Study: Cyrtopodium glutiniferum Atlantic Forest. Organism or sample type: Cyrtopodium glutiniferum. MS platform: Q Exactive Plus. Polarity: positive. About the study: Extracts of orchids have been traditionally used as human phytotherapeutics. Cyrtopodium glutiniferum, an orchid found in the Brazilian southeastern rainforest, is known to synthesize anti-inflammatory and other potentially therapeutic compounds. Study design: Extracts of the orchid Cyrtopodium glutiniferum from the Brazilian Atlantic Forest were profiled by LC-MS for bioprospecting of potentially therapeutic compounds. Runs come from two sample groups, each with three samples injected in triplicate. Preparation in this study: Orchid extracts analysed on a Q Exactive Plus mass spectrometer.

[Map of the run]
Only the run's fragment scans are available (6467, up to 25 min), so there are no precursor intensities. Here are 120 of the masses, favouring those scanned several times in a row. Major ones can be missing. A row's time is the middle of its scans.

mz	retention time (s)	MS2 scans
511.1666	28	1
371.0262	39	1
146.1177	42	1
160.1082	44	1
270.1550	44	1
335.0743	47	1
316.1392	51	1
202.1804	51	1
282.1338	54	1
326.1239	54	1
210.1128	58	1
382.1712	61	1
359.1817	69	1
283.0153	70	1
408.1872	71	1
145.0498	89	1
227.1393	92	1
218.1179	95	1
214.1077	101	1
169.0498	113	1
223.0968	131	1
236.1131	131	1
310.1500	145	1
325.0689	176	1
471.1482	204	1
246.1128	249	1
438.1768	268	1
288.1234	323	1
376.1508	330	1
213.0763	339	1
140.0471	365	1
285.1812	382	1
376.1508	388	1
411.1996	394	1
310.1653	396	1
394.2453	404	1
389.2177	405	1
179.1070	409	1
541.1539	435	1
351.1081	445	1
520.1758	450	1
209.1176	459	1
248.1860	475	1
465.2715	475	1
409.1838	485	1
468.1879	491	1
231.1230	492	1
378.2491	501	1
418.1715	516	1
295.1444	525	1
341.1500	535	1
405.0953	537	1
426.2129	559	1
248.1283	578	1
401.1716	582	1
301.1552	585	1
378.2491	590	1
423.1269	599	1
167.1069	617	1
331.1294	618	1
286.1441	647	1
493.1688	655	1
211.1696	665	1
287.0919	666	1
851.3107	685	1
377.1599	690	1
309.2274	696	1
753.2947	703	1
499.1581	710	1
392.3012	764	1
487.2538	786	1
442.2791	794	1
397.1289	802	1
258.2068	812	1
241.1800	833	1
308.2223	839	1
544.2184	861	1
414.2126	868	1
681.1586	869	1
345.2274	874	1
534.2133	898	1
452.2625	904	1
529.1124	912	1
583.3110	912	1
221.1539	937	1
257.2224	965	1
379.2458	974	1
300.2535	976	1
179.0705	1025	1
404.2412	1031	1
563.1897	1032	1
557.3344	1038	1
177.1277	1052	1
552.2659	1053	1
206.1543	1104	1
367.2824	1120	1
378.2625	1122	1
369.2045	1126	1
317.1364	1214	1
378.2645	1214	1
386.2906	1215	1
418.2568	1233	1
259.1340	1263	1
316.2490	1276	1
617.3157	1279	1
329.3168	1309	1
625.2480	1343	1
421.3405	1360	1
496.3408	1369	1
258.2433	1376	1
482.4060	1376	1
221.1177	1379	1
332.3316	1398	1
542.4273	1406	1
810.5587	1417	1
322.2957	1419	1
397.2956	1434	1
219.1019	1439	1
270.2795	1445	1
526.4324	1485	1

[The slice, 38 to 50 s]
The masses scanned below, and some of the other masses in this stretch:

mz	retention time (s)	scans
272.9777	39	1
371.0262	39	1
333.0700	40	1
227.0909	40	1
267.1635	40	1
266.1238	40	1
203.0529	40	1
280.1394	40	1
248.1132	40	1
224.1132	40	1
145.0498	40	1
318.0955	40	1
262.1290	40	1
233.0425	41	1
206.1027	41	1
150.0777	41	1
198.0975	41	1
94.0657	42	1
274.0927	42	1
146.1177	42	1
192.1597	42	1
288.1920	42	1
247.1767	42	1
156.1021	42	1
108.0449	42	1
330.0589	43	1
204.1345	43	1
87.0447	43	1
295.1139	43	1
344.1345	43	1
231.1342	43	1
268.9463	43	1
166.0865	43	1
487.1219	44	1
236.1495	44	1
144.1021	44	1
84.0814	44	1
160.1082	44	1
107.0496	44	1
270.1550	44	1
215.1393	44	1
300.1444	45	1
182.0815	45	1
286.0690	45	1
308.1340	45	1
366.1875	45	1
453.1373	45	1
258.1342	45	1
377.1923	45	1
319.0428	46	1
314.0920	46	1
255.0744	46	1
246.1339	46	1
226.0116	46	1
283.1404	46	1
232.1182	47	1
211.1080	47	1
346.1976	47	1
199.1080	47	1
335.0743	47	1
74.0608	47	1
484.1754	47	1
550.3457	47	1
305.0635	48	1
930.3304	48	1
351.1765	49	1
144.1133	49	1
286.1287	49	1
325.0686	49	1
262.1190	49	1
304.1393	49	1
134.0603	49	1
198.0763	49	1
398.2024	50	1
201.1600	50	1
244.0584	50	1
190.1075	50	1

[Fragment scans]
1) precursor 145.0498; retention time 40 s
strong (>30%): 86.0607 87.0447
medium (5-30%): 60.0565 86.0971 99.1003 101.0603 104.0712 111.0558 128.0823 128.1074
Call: Mass differences fit CO2 to 101.0603. Low-mass fragments fit 101.0603 C5H9O2+, 87.0447 C4H7O2+.

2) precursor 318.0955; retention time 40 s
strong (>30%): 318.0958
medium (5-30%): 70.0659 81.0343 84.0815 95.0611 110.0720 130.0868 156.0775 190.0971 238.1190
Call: Composition C11H21KNO7+; not identified further. This ion alone may not settle the call.

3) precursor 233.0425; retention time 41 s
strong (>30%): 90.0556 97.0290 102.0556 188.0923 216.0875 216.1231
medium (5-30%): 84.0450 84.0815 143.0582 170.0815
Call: Low-mass fragments fit 102.0556 C4H8NO2+, 97.0290 C5H5O2+, 90.0556 C3H8NO2+, 84.0815 C5H10N+, 84.0450 C4H6NO+. Often a marker: 84.0815 (lysine or pipecolate immonium), 84.0450 (glutamate or glutamine fragment); isomers are possible.

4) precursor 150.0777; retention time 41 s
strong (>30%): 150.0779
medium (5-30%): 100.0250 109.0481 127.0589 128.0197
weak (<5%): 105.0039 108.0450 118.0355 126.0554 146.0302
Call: Ion formula probably C6H8N5+. This spectrum alone may not be enough to confirm it.

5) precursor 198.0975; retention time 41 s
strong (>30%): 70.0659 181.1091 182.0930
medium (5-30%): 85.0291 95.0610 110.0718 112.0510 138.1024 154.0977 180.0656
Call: Ion formula probably C6H16NO6+. A better scan would help confirm this. Some main peaks are unassigned, so the spectrum may be mixed.

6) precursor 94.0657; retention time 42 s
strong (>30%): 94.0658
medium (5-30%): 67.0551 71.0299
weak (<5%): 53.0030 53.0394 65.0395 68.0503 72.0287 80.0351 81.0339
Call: Mass differences fit HCN to 67.0551.

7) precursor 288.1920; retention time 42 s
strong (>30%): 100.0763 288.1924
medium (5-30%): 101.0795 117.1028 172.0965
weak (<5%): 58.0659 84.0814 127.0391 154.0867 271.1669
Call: Likely N1-acetyl,N8-succinylspermidine, CC(=O)NCCCNCCCCNC(=O)CCC(=O)O (C13H25N3O4, [M+H]+).
Candidates for C13H25N3O4 [M+H]+, with the chance of each: N1-acetyl,N8-succinylspermidine, CC(=O)NCCCNCCCCNC(=O)CCC(=O)O (0.73); N1-succinyl,N8-acetylspermidine, CC(=O)NCCCCNCCCNC(=O)CCC(=O)O (0.06); not listed (0.21)

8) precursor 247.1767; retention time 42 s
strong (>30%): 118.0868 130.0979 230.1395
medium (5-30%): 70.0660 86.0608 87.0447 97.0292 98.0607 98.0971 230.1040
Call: Low-mass fragments fit 130.0979 C5H12N3O+, 118.0868 C5H12NO2+, 98.0971 C6H12N+, 98.0607 C5H8NO+, 86.0608 C4H8NO+.

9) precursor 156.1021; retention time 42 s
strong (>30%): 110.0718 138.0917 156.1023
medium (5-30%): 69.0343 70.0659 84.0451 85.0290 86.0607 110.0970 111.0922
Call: Likely formula C8H13NO2 ([M+H]+, ion C8H14NO2+).

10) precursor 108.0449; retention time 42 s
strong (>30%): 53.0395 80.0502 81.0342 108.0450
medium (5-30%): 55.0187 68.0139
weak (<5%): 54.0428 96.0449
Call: Mass differences fit HCN to 81.0342, CO to 80.0502. Low-mass fragments fit 81.0342 C5H5O+, 80.0502 C5H6N+.

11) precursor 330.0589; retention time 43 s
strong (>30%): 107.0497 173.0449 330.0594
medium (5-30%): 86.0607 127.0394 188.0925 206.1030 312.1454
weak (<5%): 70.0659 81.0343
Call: Ion formula probably C11H17KNO8+. This ion alone may not settle the call.

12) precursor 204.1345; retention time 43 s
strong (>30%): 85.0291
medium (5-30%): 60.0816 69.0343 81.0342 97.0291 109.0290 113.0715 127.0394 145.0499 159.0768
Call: Formula candidates: C8H18N3O3+, score 0.70. Mass differences fit C2H7N to 159.0768. Low-mass fragments fit 159.0768 C6H11N2O3+, 113.0715 C5H9N2O+, 85.0291 C4H5O2+. Often a marker: 85.0291 (the acylcarnitine marker); isomers are possible.

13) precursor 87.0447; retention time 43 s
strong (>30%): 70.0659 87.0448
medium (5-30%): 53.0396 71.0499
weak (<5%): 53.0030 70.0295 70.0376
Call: Low-mass fragments fit 71.0499 C4H7O+.

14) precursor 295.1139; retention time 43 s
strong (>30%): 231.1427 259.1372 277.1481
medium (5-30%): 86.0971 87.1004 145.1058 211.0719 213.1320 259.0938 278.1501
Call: Likely formula C10H18N2O8 ([M+H]+, ion C10H19N2O8+). Some main peaks are unassigned, so the spectrum may be mixed.

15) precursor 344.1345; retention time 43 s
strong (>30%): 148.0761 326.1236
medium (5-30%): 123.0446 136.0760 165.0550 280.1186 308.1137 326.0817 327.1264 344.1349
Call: Composition C15H22NO8+; not identified further.

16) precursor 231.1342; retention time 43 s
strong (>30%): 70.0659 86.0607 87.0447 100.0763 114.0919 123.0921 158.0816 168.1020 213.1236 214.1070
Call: Composition C10H19N2O4+; not identified further.

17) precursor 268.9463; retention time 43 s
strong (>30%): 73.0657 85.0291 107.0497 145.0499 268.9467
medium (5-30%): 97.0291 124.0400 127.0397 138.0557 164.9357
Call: Not annotated.

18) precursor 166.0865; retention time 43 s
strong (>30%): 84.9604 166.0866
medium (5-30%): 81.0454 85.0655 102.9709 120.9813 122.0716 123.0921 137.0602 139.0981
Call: Composition C9H12NO2+; not identified further. Some main peaks are unassigned, so the spectrum may be mixed.

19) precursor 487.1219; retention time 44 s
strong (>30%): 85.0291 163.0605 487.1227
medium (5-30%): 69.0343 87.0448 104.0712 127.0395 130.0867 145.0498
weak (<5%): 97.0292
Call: Likely formula C19H28O12 ([M+K]+, ion C19H28KO12+).

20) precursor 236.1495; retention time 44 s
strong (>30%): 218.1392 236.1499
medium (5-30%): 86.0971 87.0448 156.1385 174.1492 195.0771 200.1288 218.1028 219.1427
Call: Likely formula C10H21NO5 ([M+H]+, ion C10H22NO5+).

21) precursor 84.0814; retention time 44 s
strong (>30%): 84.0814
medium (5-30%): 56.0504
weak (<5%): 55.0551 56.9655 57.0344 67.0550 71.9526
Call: Composition C5H10N+; not identified further.
Candidates for C5H9N [M+H]+, with the chance of each: Pentanenitrile, CCCCC#N (0.16); 2-methyl-3-methylideneazetidine, C=C1CNC1C (0.04); not listed (0.80)

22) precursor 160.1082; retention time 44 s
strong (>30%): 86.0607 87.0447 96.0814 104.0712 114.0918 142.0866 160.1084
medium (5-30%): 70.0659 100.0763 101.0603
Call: Composition C6H14N3O2+; not identified further.

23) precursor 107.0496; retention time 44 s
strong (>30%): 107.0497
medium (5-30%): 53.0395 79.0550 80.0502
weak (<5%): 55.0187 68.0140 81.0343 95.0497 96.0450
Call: Composition C7H7O+; not identified further.

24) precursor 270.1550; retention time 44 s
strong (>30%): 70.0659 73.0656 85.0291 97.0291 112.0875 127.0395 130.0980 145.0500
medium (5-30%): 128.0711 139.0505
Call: Composition C10H24NO7+; not identified further.

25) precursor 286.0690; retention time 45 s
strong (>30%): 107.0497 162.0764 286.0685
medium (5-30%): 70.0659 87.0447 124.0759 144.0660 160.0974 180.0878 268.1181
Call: Ion formula probably C10H17KNO6+. This ion alone may not settle the call.

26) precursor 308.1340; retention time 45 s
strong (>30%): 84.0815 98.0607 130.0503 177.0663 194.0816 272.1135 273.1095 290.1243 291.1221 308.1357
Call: Ion formula probably C12H22NO8+.

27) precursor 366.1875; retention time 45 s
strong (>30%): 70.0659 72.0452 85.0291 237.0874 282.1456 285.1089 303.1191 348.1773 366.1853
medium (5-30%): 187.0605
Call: Ion formula probably C14H28N3O8+.

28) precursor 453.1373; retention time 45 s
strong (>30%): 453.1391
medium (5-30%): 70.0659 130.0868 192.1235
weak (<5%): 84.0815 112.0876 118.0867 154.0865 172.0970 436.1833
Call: Formula candidates: C17H21N6O9+, score 0.26. Low-mass fragments fit 130.0868 C6H12NO2+, 118.0867 C5H12NO2+, 112.0876 C5H10N3+, 84.0815 C5H10N+, 70.0659 C4H8N+. Often a marker: 70.0659 (proline immonium); isomers are possible.

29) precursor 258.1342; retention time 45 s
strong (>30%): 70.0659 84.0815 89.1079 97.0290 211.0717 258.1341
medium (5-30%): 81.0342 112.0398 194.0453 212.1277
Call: Composition C12H20NO5+; not identified further. Likely class: Carboxylic acids and derivatives. A better scan would help confirm this.

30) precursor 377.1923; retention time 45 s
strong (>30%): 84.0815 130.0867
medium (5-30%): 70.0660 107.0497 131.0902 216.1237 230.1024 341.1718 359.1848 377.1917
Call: Likely formula C16H28N2O8 ([M+H]+, ion C16H29N2O8+).

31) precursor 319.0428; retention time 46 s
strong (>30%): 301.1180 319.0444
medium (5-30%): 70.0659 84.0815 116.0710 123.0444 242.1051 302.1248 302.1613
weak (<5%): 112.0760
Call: Low-mass fragments fit 123.0444 C7H7O2+, 116.0710 C5H10NO2+, 112.0760 C6H10NO+, 84.0815 C5H10N+, 70.0659 C4H8N+. Often a marker: 84.0815 (lysine or pipecolate immonium), 70.0659 (proline immonium); isomers are possible.

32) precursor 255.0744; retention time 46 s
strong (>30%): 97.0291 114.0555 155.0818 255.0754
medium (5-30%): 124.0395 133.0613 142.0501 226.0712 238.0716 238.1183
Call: Ion formula probably C9H16KN2O4+. This ion alone may not settle the call.

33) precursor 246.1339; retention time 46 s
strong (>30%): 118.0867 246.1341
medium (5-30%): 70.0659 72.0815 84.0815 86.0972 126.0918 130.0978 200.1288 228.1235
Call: Composition C11H20NO5+; not identified further.

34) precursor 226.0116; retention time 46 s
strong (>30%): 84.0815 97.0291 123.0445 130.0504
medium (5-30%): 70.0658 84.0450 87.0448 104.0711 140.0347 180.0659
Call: Low-mass fragments fit 130.0504 C5H8NO3+, 87.0448 C4H7O2+, 84.0450 C4H6NO+, 70.0658 C4H8N+. Often a marker: 84.0450 (glutamate or glutamine fragment), 70.0658 (proline immonium); isomers are possible.

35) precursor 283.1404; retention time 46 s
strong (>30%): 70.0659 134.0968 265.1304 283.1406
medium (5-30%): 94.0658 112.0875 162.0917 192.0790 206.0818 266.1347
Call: Likely formula C12H18N4O4 ([M+H]+, ion C12H19N4O4+). Likely class: Carboxylic acids and derivatives.
Candidates for C12H18N4O4 [M+H]+, with the chance of each: N=C(N)NCCCC(C(=O)O)n1c(C=O)ccc1CO (in silico) (0.13); NC(N)=NCCCC(N=Cc1ccc(CO)o1)C(=O)O (0.09); not listed (0.78)

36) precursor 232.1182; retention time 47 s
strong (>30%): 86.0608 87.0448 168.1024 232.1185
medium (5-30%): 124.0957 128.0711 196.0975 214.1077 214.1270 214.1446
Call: Likely formula C10H17NO5 ([M+H]+, ion C10H18NO5+).

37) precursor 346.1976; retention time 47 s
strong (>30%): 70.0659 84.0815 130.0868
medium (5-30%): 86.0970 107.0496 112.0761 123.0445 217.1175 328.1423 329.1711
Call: Composition C15H28N3O6+; not identified further.

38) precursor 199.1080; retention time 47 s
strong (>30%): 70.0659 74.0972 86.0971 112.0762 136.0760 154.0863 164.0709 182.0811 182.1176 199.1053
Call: Formula candidates: C9H15N2O3+, score 0.92. The first would be C9H14N2O3 as [M+H]+. Mass differences fit NH3 to 182.0811, H2O + NH3 to 164.0709, CH3NO to 154.0863, C5H7NO3 to 70.0659. Low-mass fragments fit 136.0760 C8H10NO+, 112.0762 C6H10NO+, 86.0971 C5H12N+, 74.0972 C4H12N+, 70.0659 C4H8N+. Often a marker: 136.0760 (tyrosine immonium), 86.0971 (leucine or isoleucine immonium), 70.0659 (proline immonium); isomers are possible.

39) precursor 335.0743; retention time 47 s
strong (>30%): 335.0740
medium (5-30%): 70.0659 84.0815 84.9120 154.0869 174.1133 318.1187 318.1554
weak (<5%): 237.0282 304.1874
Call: Low-mass fragments fit 174.1133 C8H16NO3+, 154.0869 C8H12NO2+, 84.0815 C5H10N+, 70.0659 C4H8N+. Often a marker: 84.0815 (lysine or pipecolate immonium), 70.0659 (proline immonium); isomers are possible.

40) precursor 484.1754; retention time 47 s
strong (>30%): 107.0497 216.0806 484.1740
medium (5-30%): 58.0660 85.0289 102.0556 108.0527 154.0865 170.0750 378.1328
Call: Formula candidates: C21H30N3O8S+, score 0.37. Low-mass fragments fit 154.0865 C8H12NO2+, 107.0497 C7H7O+, 102.0556 C4H8NO2+, 85.0289 C4H5O2+.

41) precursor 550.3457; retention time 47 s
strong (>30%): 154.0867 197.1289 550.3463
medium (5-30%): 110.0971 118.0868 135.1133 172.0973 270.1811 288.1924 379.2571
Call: Low-mass fragments fit 172.0973 C8H14NO3+, 154.0867 C8H12NO2+, 135.1133 C5H15N2O2+, 118.0868 C5H12NO2+, 110.0971 C7H12N+.

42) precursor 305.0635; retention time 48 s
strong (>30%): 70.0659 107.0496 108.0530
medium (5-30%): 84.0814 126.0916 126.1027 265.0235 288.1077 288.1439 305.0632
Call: Low-mass fragments fit 126.0916 C7H12NO+, 107.0496 C7H7O+, 84.0814 C5H10N+, 70.0659 C4H8N+. Often a marker: 84.0814 (lysine or pipecolate immonium), 70.0659 (proline immonium); isomers are possible.

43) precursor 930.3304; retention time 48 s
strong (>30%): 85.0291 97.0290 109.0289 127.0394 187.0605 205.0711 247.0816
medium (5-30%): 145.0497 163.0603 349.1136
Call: Likely formula C34H56O28 ([M+NH4]+, ion C34H60NO28+). Likely class: Organooxygen compounds.

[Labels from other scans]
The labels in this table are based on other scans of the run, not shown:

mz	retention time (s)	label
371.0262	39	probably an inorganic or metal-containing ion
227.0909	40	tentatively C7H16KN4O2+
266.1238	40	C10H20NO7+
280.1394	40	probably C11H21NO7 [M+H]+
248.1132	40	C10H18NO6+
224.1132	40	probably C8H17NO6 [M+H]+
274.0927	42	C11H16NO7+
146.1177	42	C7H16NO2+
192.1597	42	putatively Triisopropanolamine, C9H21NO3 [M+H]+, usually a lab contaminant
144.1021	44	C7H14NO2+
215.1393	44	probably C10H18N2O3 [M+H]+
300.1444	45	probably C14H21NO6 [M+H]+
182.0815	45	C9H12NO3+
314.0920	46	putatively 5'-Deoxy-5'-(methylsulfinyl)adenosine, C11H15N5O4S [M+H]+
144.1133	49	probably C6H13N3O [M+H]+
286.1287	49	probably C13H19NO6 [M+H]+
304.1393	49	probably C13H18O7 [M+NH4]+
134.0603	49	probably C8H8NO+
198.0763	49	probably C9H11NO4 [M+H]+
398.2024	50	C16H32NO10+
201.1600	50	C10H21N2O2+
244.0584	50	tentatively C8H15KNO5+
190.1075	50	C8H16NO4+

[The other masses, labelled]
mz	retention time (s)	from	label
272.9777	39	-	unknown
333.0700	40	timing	probably [M+K]+ of the molecule that gives 295.1139 (C10H18N2O8)
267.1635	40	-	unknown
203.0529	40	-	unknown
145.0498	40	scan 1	unknown
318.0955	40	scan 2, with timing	probably [M+K]+ of the molecule that gives 280.1394 (C11H21NO7)
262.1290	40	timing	probably [M+H-H2O]+ of the molecule that gives 280.1394 (C11H21NO7)
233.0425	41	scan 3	unknown
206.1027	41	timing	probably [M+H-H2O]+ of the molecule that gives 224.1132 (C8H17NO6)
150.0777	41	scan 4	tentatively C6H8N5+
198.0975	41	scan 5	tentatively C6H16NO6+ (the spectrum may be mixed)
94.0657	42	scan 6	unknown
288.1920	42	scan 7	likely N1-acetyl,N8-succinylspermidine, C13H25N3O4 [M+H]+
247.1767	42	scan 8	unknown
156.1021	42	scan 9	probably C8H13NO2 [M+H]+
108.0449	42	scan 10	unknown
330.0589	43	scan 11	tentatively C11H17KNO8+
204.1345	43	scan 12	unknown
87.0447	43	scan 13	unknown
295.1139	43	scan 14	probably C10H18N2O8 [M+H]+ (the spectrum may be mixed)
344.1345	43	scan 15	C15H22NO8+
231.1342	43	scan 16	C10H19N2O4+
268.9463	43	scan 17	unknown
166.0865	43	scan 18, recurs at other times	probably C9H12NO2+ (the spectrum may be mixed) (perhaps background, or a peak's tail)
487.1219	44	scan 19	probably C19H28O12 [M+K]+
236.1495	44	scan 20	probably C10H21NO5 [M+H]+
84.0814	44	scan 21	C5H10N+
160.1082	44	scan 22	C6H14N3O2+
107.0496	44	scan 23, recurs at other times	C7H7O+ (perhaps background, or a peak's tail)
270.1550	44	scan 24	C10H24NO7+
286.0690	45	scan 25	tentatively C10H17KNO6+
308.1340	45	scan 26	tentatively C12H22NO8+
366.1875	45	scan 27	tentatively C14H28N3O8+
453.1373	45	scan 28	unknown
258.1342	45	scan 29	probably C12H20NO5+
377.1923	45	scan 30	probably C16H28N2O8 [M+H]+
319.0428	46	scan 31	unknown
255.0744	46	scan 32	tentatively C9H16KN2O4+
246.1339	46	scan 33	C11H20NO5+
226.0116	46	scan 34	unknown
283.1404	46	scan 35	probably C12H18N4O4 [M+H]+
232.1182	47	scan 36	probably C10H17NO5 [M+H]+
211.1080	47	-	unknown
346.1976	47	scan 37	C15H28N3O6+
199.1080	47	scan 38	unknown
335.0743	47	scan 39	unknown
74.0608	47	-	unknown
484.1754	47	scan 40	unknown
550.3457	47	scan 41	unknown
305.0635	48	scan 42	unknown
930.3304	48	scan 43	probably C34H56O28 [M+NH4]+
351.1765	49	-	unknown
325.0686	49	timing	probably [M+K]+ of the molecule that gives 304.1393 (C13H18O7)
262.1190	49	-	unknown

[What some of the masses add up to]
- At 40 s, 3 masses probably come from one molecule, C11H21NO7: 280.1394 [M+H]+, 318.0955 [M+K]+ and 262.1290 [M+H-H2O]+.
- At 40 s, 2 masses probably come from one molecule, C8H17NO6: 224.1132 [M+H]+ and 206.1027 [M+H-H2O]+.
- At 43 s, 2 masses probably come from one molecule, C10H18N2O8: 295.1139 [M+H]+ and 333.0700 [M+K]+.
- At 49 s, 2 masses probably come from one molecule, C13H18O7: 304.1393 [M+NH4]+ and 325.0686 [M+K]+.